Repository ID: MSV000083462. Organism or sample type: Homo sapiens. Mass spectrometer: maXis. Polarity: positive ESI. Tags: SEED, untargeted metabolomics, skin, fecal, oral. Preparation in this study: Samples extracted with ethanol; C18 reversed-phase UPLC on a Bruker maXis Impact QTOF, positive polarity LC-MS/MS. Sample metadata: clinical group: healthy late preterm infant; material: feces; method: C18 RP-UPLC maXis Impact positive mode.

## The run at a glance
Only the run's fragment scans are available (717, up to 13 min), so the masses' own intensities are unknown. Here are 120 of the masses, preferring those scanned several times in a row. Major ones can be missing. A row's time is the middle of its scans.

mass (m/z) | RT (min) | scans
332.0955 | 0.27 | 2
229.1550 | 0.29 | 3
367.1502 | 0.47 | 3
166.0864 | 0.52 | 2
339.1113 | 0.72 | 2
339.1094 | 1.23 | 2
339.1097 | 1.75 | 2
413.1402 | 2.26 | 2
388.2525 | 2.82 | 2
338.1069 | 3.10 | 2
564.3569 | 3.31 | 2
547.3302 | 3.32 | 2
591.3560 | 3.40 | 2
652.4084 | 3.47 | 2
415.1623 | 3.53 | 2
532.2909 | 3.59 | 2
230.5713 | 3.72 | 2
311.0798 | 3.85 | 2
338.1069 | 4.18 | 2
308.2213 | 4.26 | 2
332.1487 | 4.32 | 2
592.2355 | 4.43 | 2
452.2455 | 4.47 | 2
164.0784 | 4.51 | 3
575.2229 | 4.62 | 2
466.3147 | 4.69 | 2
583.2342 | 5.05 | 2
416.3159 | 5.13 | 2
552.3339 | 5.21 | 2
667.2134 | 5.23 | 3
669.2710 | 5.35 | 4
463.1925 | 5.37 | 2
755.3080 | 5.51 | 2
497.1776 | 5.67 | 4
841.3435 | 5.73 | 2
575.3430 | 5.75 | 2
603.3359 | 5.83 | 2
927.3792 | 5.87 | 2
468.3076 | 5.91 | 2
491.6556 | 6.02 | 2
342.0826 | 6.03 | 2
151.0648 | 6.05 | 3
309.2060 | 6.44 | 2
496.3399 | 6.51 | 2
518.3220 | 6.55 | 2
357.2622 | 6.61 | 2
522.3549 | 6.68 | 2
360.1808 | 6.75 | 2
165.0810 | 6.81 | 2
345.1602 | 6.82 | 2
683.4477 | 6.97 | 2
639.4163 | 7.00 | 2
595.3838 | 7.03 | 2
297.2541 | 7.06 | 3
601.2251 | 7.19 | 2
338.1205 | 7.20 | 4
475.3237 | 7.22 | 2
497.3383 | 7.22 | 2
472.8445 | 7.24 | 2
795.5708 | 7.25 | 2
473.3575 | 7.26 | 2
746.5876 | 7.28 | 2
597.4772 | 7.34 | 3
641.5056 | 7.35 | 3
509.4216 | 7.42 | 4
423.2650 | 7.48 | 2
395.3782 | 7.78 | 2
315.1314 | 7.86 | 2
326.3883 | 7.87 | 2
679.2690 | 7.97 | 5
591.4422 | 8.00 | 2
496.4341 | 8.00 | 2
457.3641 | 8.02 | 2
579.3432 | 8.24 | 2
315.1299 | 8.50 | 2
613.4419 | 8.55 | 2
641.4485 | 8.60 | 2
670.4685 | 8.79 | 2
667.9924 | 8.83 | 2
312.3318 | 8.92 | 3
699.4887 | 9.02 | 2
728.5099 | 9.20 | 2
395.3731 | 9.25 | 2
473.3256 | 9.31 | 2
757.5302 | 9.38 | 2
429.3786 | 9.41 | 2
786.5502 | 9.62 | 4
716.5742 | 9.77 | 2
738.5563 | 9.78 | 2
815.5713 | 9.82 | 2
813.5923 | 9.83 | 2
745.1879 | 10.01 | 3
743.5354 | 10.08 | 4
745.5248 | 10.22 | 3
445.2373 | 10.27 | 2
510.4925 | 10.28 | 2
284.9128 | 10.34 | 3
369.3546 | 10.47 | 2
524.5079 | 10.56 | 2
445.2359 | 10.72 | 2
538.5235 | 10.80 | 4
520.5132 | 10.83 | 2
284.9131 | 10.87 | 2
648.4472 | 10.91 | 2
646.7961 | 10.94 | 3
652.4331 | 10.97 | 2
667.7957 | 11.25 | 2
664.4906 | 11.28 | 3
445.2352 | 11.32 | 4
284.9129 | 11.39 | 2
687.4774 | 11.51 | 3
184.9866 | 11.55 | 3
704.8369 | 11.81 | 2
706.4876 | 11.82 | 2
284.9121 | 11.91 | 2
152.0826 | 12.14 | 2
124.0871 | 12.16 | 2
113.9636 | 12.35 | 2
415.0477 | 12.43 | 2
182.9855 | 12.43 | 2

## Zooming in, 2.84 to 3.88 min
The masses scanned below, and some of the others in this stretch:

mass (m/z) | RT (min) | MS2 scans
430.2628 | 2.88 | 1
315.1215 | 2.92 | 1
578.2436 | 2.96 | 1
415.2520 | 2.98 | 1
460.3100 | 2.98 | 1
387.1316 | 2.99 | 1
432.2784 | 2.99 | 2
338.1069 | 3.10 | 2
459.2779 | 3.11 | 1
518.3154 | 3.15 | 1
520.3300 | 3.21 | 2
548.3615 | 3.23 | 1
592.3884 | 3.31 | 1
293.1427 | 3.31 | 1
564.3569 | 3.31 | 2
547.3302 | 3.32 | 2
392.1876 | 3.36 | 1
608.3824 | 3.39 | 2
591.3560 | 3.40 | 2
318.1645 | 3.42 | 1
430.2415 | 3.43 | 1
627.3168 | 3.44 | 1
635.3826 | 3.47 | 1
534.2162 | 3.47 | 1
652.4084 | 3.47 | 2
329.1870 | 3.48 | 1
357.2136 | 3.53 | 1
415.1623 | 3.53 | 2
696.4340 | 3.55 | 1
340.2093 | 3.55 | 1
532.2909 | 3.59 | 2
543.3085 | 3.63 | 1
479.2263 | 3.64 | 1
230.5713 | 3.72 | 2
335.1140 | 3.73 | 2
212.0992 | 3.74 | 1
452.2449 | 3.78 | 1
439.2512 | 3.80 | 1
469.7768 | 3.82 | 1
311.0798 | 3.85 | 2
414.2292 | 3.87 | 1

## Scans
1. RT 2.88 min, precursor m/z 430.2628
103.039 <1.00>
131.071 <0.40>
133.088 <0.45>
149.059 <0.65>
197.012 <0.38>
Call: The ion is C18H40NO10+. A better scan would help confirm this.
Peak formulas, by exact mass: m/z 103.039 C4H7O3+ | m/z 131.071 C6H11O3+ | m/z 149.059 C9H9O2+

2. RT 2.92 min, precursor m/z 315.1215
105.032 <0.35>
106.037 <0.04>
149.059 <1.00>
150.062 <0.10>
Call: [M+H]+ of C18H18O5; best candidate, uncertain: Diethylene glycol dibenzoate, O=C(OCCOCCOC(=O)c1ccccc1)c1ccccc1.
Chance of each structure for C18H18O5 [M+H]+: Diethylene glycol dibenzoate, O=C(OCCOCCOC(=O)c1ccccc1)c1ccccc1: 0.56 | not listed: 0.44
Peak formulas, by exact mass: m/z 105.032 C7H5O+ | m/z 149.059 C9H9O2+

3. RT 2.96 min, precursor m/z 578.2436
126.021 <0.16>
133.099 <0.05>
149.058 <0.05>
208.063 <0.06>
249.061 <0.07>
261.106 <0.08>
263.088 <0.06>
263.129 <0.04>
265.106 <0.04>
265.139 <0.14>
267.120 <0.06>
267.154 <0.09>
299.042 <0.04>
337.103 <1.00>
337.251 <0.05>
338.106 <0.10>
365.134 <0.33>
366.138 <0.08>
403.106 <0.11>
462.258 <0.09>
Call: Ion formula probably C26H44NO9S2+. A better scan would help confirm this.
Chance of each structure: 3-Sulfocholyltaurine, CC(CCC(=O)NCCS(=O)(=O)O)C1CCC2C3C(O)CC4CC(OS(=O)(=O)O)CCC4(C)C3CC(O)C12C as [M+H-H2O]+: 0.05 | CC(CCC(=O)NCCS(=O)(=O)O)C1CCC2C3C(O)C=C4CC(OS(=O)(=O)O)CCC4(C)C3CCC12C as [M+H]+: 0.04 | CC(CCC(=O)NCCS(=O)(=O)O)C1CCC2C3C(OS(=O)(=O)O)C(O)C4CC(O)CCC4(C)C3CCC12C as [M+H-H2O]+: 0.03 | not listed: 0.88
Peak formulas, by exact mass: m/z 126.021 C2H8NO3S+ | m/z 149.058 C9H9O2+ | m/z 208.063 C7H14NO4S+ | m/z 337.251 C24H33O+

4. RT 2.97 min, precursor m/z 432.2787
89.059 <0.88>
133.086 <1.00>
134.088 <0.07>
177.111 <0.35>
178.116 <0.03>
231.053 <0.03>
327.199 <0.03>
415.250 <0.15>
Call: [M+NH4]+ of C18H38O10, probably Nonaethylene glycol, OCCOCCOCCOCCOCCOCCOCCOCCOCCO. Class: Organooxygen compounds.
Chance of each structure for C18H38O10 [M+NH4]+: Nonaethylene glycol, OCCOCCOCCOCCOCCOCCOCCOCCOCCO: 0.87 | not listed: 0.13
Peak formulas, by exact mass: m/z 89.059 C4H9O2+ (*CCOCCO) | m/z 133.086 C6H13O3+ (*CCOCCOCCO) | m/z 177.111 C8H17O4+ (*CCOCCOCCOCCO) | m/z 415.250 C18H39O10+ (loss of NH3)

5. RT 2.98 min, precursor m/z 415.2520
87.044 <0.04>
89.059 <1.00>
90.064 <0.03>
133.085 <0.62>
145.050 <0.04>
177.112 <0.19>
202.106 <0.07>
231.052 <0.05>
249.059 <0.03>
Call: Appears at about the same time as scan 4, and together they fit one molecule, C18H38O10, as [M+NH4]+ there and [M+H]+ here. Best structure, with high confidence: Nonaethylene glycol, OCCOCCOCCOCCOCCOCCOCCOCCOCCO (C18H38O10, [M+H]+). Class: Organooxygen compounds.
Chance of each structure for C18H38O10 [M+H]+: Nonaethylene glycol, OCCOCCOCCOCCOCCOCCOCCOCCOCCO: 0.90 | not listed: 0.10
Peak formulas, by exact mass: m/z 87.044 C4H7O2+ | m/z 89.059 C4H9O2+ (*CCOCCO) | m/z 133.085 C6H13O3+ (*CCOCCOCCO) | m/z 145.050 C6H9O4+ | m/z 177.112 C8H17O4+ (*CCOCCOCCOCCO)

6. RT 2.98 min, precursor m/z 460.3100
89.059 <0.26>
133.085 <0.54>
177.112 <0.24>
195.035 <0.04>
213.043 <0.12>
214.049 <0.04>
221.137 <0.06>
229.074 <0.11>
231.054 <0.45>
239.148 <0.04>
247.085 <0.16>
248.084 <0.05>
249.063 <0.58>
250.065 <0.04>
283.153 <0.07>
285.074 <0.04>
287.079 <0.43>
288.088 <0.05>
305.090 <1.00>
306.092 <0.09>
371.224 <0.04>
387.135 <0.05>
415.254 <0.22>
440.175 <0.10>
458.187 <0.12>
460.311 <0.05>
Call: Ion formula probably C20H46NO10+. A better scan would help confirm this.

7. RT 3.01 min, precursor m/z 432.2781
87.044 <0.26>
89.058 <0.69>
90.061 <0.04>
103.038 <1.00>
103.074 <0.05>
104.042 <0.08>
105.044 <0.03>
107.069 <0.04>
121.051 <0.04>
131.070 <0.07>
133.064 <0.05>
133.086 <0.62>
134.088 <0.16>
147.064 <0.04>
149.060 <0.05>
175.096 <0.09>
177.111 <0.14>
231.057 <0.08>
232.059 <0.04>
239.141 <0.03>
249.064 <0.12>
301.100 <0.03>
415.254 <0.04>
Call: [M+NH4]+ of C18H38O10; best candidate, uncertain: Nonaethylene glycol, OCCOCCOCCOCCOCCOCCOCCOCCOCCO.
Chance of each structure for C18H38O10 [M+NH4]+: Nonaethylene glycol, OCCOCCOCCOCCOCCOCCOCCOCCOCCO: 0.69 | not listed: 0.31
Peak formulas, by exact mass: m/z 87.044 C4H7O2+ | m/z 89.058 C4H9O2+ | m/z 103.038 C4H7O3+ | m/z 103.074 C5H11O2+ | m/z 107.069 C4H11O3+ | m/z 131.070 C6H11O3+ | m/z 133.064 C9H9O+ | m/z 133.086 C6H13O3+ | m/z 149.060 C9H9O2+ | m/z 175.096 C8H15O4+ | m/z 177.111 C8H17O4+

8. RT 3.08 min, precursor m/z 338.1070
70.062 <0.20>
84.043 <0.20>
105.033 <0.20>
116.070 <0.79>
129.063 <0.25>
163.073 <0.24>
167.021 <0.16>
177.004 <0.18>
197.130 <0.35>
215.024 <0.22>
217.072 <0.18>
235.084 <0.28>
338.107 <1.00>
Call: Ion formula probably C18H18NaO5+. The selected precursor is its M+1 isotope peak.

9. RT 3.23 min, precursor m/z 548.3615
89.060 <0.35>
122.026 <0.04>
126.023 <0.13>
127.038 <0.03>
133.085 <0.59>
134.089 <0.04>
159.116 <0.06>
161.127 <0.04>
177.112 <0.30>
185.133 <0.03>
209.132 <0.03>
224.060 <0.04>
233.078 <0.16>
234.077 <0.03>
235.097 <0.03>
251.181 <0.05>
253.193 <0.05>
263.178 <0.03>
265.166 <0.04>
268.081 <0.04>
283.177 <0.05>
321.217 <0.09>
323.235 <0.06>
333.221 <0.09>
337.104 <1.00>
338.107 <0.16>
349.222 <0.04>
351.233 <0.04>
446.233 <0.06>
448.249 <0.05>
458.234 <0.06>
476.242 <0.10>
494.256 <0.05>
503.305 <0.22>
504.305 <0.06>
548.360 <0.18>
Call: C24H54NO12+; most likely C24H50O12 as [M+NH4]+. No structure assigned. Class: Organooxygen compounds. A better scan would help confirm this.
Chance of each structure for C24H50O12 [M+NH4]+: CCOCCOCCOCCOCCOCCOCCOCCOCCOCCOCCOCCO (in silico): 0.11 | not listed: 0.89
Peak formulas, by exact mass: m/z 89.060 C4H9O2+ | m/z 133.085 C6H13O3+ | m/z 159.116 C12H15+ | m/z 177.112 C8H17O4+ | m/z 233.078 C13H13O4+ | m/z 251.181 C19H23+ | m/z 253.193 C19H25+ | m/z 283.177 C12H27O7+ | m/z 503.305 C22H47O12+ (loss of C2H7N) | m/z 504.305 C21H46NO12+ (loss of C3H8) | m/z 548.360 C24H54NO12+ precursor

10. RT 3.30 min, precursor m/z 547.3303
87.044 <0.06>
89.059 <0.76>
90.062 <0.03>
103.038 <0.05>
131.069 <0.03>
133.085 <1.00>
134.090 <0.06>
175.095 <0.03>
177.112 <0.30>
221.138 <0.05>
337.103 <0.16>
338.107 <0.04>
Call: [M+H]+ of C24H50O13, probably dodecaethylene glycol, OCCOCCOCCOCCOCCOCCOCCOCCOCCOCCOCCOCCO. Class: Organooxygen compounds.
Chance of each structure for C24H50O13 [M+H]+: dodecaethylene glycol, OCCOCCOCCOCCOCCOCCOCCOCCOCCOCCOCCOCCO: 0.77 | not listed: 0.23
Peak formulas, by exact mass: m/z 87.044 C4H7O2+ | m/z 89.059 C4H9O2+ (*CCOCCO) | m/z 103.038 C4H7O3+ | m/z 133.085 C6H13O3+ (*CCOCCOCCO) | m/z 177.112 C8H17O4+ (*CCOCCOCCOCCO) | m/z 221.138 C10H21O5+ (*CCOCCOCCOCCOCCO)

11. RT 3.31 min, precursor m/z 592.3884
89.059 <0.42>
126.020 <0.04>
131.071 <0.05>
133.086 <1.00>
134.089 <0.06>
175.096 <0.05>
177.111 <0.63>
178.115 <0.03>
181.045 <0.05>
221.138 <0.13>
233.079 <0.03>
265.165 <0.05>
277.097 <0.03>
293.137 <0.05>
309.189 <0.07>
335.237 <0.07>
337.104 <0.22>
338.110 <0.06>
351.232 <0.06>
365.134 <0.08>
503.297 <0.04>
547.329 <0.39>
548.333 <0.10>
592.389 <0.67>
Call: C26H58NO13+; most likely C26H54O13 as [M+NH4]+. No structure assigned. Class: Organooxygen compounds.
Peak formulas, by exact mass: m/z 89.059 C4H9O2+ | m/z 131.071 C6H11O3+ | m/z 133.086 C6H13O3+ | m/z 175.096 C8H15O4+ | m/z 177.111 C8H17O4+ | m/z 221.138 C10H21O5+ | m/z 265.165 C12H25O6+ | m/z 293.137 C16H21O5+ | m/z 309.189 C14H29O7+ | m/z 547.329 C24H51O13+ (loss of C2H7N) | m/z 592.389 C26H58NO13+ precursor

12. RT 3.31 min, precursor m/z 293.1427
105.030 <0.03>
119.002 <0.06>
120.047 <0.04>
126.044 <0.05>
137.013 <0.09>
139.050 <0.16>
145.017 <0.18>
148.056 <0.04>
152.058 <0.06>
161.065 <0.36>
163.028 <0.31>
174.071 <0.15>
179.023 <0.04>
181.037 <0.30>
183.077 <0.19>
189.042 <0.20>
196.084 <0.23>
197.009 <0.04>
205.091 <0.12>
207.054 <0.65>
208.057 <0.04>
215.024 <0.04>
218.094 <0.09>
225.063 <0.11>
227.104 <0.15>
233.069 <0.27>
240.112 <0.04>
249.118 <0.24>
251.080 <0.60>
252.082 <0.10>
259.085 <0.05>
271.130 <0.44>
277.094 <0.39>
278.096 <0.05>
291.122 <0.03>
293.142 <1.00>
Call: Probably not a sample metabolite as such: calcium adduct ion, CaC15H25O3+.

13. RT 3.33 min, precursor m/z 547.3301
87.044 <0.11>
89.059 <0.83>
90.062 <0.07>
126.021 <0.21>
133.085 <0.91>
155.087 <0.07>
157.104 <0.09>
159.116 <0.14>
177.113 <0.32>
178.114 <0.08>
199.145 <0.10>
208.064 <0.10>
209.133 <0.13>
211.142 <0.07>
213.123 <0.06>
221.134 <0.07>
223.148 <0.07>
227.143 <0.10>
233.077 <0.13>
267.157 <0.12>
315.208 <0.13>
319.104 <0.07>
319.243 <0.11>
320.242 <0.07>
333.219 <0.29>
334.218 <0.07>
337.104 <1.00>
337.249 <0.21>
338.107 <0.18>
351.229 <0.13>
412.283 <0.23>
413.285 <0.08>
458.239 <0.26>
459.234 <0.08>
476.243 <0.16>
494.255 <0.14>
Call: The ion is C24H51O13+. A better scan would help confirm this.
Peak formulas, by exact mass: m/z 87.044 C4H7O2+ | m/z 89.059 C4H9O2+ | m/z 133.085 C6H13O3+ | m/z 159.116 C12H15+ | m/z 177.113 C8H17O4+ | m/z 209.133 C16H17+ | m/z 221.134 C17H17+ | m/z 223.148 C17H19+ | m/z 227.143 C16H19O+ | m/z 267.157 C15H23O4+

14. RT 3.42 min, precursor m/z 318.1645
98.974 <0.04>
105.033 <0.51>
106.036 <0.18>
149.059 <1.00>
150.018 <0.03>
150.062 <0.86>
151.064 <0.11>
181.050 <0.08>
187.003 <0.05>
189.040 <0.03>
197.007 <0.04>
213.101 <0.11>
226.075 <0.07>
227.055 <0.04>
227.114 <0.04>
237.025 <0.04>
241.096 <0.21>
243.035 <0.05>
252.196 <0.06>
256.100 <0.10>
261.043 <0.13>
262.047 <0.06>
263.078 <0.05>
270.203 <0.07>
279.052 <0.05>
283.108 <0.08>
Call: Ion formula probably C13H24N3O6+. This spectrum alone may not be enough to confirm it.
Chance of each structure for C13H23N3O6 [M+H]+: Ile-Asp-Ala, CCC(C)C(N)C(=O)NC(CC(=O)O)C(=O)NC(C)C(=O)O: 0.16 | Leu-Asp-Ala, CC(C)CC(N)C(=O)NC(CC(=O)O)C(=O)NC(C)C(=O)O: 0.06 | not listed: 0.78
Peak formulas, by exact mass: m/z 105.033 C7H5O+ | m/z 149.059 C9H9O2+

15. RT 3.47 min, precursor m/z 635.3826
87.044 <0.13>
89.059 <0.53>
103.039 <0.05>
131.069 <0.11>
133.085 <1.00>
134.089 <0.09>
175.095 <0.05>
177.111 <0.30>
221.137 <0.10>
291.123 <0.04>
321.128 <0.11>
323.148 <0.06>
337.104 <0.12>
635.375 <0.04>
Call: [M+H]+ of C28H58O15, probably HO-PEG14-OH, OCCOCCOCCOCCOCCOCCOCCOCCOCCOCCOCCOCCOCCOCCO. Class: Organooxygen compounds.
Chance of each structure for C28H58O15 [M+H]+: HO-PEG14-OH, OCCOCCOCCOCCOCCOCCOCCOCCOCCOCCOCCOCCOCCOCCO: 0.79 | not listed: 0.21
Peak formulas, by exact mass: m/z 87.044 C4H7O2+ | m/z 89.059 C4H9O2+ (*CCOCCO) | m/z 103.039 C4H7O3+ | m/z 131.069 C6H11O3+ | m/z 133.085 C6H13O3+ (*CCOCCOCCO) | m/z 175.095 C8H15O4+ | m/z 177.111 C8H17O4+ (*CCOCCOCCOCCO) | m/z 221.137 C10H21O5+ (*CCOCCOCCOCCOCCO) | m/z 323.148 C17H23O6+

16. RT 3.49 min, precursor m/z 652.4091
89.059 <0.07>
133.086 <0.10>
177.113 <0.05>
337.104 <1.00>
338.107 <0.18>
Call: Elutes with scan 15, and together they fit one molecule, C28H58O15, as [M+H]+ there and [M+NH4]+ here. The ion is then C28H62NO15+.

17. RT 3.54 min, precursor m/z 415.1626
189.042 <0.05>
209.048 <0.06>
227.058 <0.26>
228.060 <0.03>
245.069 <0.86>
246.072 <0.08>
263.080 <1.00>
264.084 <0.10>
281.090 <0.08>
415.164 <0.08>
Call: Ion formula probably C19H27O10+. May be an in-source fragment. Some main peaks are unassigned, so the spectrum may be mixed.

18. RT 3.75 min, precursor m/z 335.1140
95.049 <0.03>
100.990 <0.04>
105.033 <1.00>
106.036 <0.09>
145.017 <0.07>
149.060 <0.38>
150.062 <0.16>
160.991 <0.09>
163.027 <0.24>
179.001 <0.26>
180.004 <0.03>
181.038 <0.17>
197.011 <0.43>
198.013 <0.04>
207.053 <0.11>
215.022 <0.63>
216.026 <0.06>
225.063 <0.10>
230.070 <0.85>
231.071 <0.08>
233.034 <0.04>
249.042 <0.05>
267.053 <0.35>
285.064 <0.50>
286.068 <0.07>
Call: Reads as metal adduct ion.

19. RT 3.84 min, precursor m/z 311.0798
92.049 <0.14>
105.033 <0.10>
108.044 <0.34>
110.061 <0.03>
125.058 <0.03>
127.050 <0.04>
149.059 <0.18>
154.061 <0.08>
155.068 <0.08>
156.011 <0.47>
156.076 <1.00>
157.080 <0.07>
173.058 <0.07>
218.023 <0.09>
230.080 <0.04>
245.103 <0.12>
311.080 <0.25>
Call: [M+H]+ of C12H14N4O4S, probably Sulfadimethoxine, COc1cc(NS(=O)(=O)c2ccc(N)cc2)nc(OC)n1. Class: Benzene and substituted derivatives.
Chance of each structure for C12H14N4O4S [M+H]+: Sulfadimethoxine, COc1cc(NS(=O)(=O)c2ccc(N)cc2)nc(OC)n1: 0.78 | sulphamoprine, COc1cc(OC)nc(NS(=O)(=O)c2ccc(N)cc2)n1: 0.09 | Sulfadoxine, COc1ncnc(NS(=O)(=O)c2ccc(N)cc2)c1OC: 0.05 | not listed: 0.08
Peak formulas, by exact mass: m/z 92.049 C6H6N+ (*c1ccc(N)cc1) | m/z 105.033 C7H5O+ | m/z 108.044 C6H6NO+ | m/z 149.059 C9H9O2+ | m/z 154.061 C6H8N3O2+ (*Nc1cc(OC)nc(OC)n1) | m/z 156.011 C6H6NO2S+ (*S(=O)(=O)c1ccc(N)cc1) | m/z 156.076 C6H10N3O2+ (*Nc1cc(OC)nc(OC)n1) | m/z 218.023 C6H8N3O4S+ (*S(=O)(=O)Nc1cc(OC)nc(OC)n1) | m/z 245.103 C12H13N4O2+ (loss of H2O2S) | m/z 311.080 C12H15N4O4S+ precursor

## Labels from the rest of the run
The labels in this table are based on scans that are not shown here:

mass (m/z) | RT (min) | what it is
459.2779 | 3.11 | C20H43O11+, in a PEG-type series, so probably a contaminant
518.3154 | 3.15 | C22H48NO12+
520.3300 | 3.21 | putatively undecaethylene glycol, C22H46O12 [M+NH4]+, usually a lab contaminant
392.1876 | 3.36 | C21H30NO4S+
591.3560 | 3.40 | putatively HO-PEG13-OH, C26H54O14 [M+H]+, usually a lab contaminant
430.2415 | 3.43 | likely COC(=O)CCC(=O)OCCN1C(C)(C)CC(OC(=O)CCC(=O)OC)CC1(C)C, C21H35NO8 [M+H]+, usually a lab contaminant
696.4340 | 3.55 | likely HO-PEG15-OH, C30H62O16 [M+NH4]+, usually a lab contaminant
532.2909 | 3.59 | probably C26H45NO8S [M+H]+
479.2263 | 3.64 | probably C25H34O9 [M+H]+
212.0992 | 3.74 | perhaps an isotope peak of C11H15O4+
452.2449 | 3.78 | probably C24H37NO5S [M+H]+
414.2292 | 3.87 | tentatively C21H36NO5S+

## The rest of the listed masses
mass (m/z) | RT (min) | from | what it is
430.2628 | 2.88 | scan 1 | probably C18H40NO10+
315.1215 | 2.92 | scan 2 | tentatively Diethylene glycol dibenzoate, C18H18O5 [M+H]+, usually a lab contaminant
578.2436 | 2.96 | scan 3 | tentatively C26H44NO9S2+
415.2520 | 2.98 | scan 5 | Nonaethylene glycol, C18H38O10 [M+H]+, usually a lab contaminant
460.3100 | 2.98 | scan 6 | tentatively C20H46NO10+
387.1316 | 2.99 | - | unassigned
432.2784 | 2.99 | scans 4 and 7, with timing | probably [M+NH4]+ of the molecule that gives 415.2520 (Nonaethylene glycol), usually a lab contaminant
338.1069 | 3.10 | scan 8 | perhaps an isotope peak of C18H18NaO5+
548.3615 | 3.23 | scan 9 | probably C24H50O12 [M+NH4]+
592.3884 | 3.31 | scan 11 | probably C26H54O13 [M+NH4]+
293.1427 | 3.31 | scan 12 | probably a calcium adduct ion
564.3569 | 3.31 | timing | probably [M+NH4]+ of the molecule that gives 547.3302 (likely dodecaethylene glycol), usually a lab contaminant
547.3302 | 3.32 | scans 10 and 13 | likely dodecaethylene glycol, C24H50O13 [M+H]+, usually a lab contaminant
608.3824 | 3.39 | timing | probably [M+NH4]+ of the molecule that gives 591.3560 (putatively HO-PEG13-OH), usually a lab contaminant
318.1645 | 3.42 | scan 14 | tentatively C13H24N3O6+
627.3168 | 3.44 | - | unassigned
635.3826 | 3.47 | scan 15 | likely HO-PEG14-OH, C28H58O15 [M+H]+, usually a lab contaminant
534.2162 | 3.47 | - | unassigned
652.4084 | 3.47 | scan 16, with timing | probably [M+NH4]+ of the molecule that gives 635.3826 (likely HO-PEG14-OH), usually a lab contaminant
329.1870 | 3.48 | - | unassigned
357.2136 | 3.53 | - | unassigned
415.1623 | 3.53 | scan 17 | tentatively C19H27O10+ (the spectrum may be mixed)
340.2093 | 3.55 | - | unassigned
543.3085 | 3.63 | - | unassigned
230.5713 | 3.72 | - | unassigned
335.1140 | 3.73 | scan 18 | probably a metal adduct ion
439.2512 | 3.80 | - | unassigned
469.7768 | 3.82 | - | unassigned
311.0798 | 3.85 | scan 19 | likely Sulfadimethoxine, C12H14N4O4S [M+H]+, often an added standard

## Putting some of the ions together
- At 2.98 min, 2 masses probably come from one molecule, Nonaethylene glycol (C18H38O10), usually a lab contaminant: 415.2520 [M+H]+ and 432.2784 [M+NH4]+.
- At 3.32 min, 2 masses probably come from one molecule, likely dodecaethylene glycol (C24H50O13), usually a lab contaminant: 547.3302 [M+H]+ and 564.3569 [M+NH4]+.
- At 3.40 min, 2 masses probably come from one molecule, putatively HO-PEG13-OH (C26H54O14), usually a lab contaminant: 591.3560 [M+H]+ and 608.3824 [M+NH4]+.
- At 3.47 min, 2 masses probably come from one molecule, likely HO-PEG14-OH (C28H58O15), usually a lab contaminant: 635.3826 [M+H]+ and 652.4084 [M+NH4]+.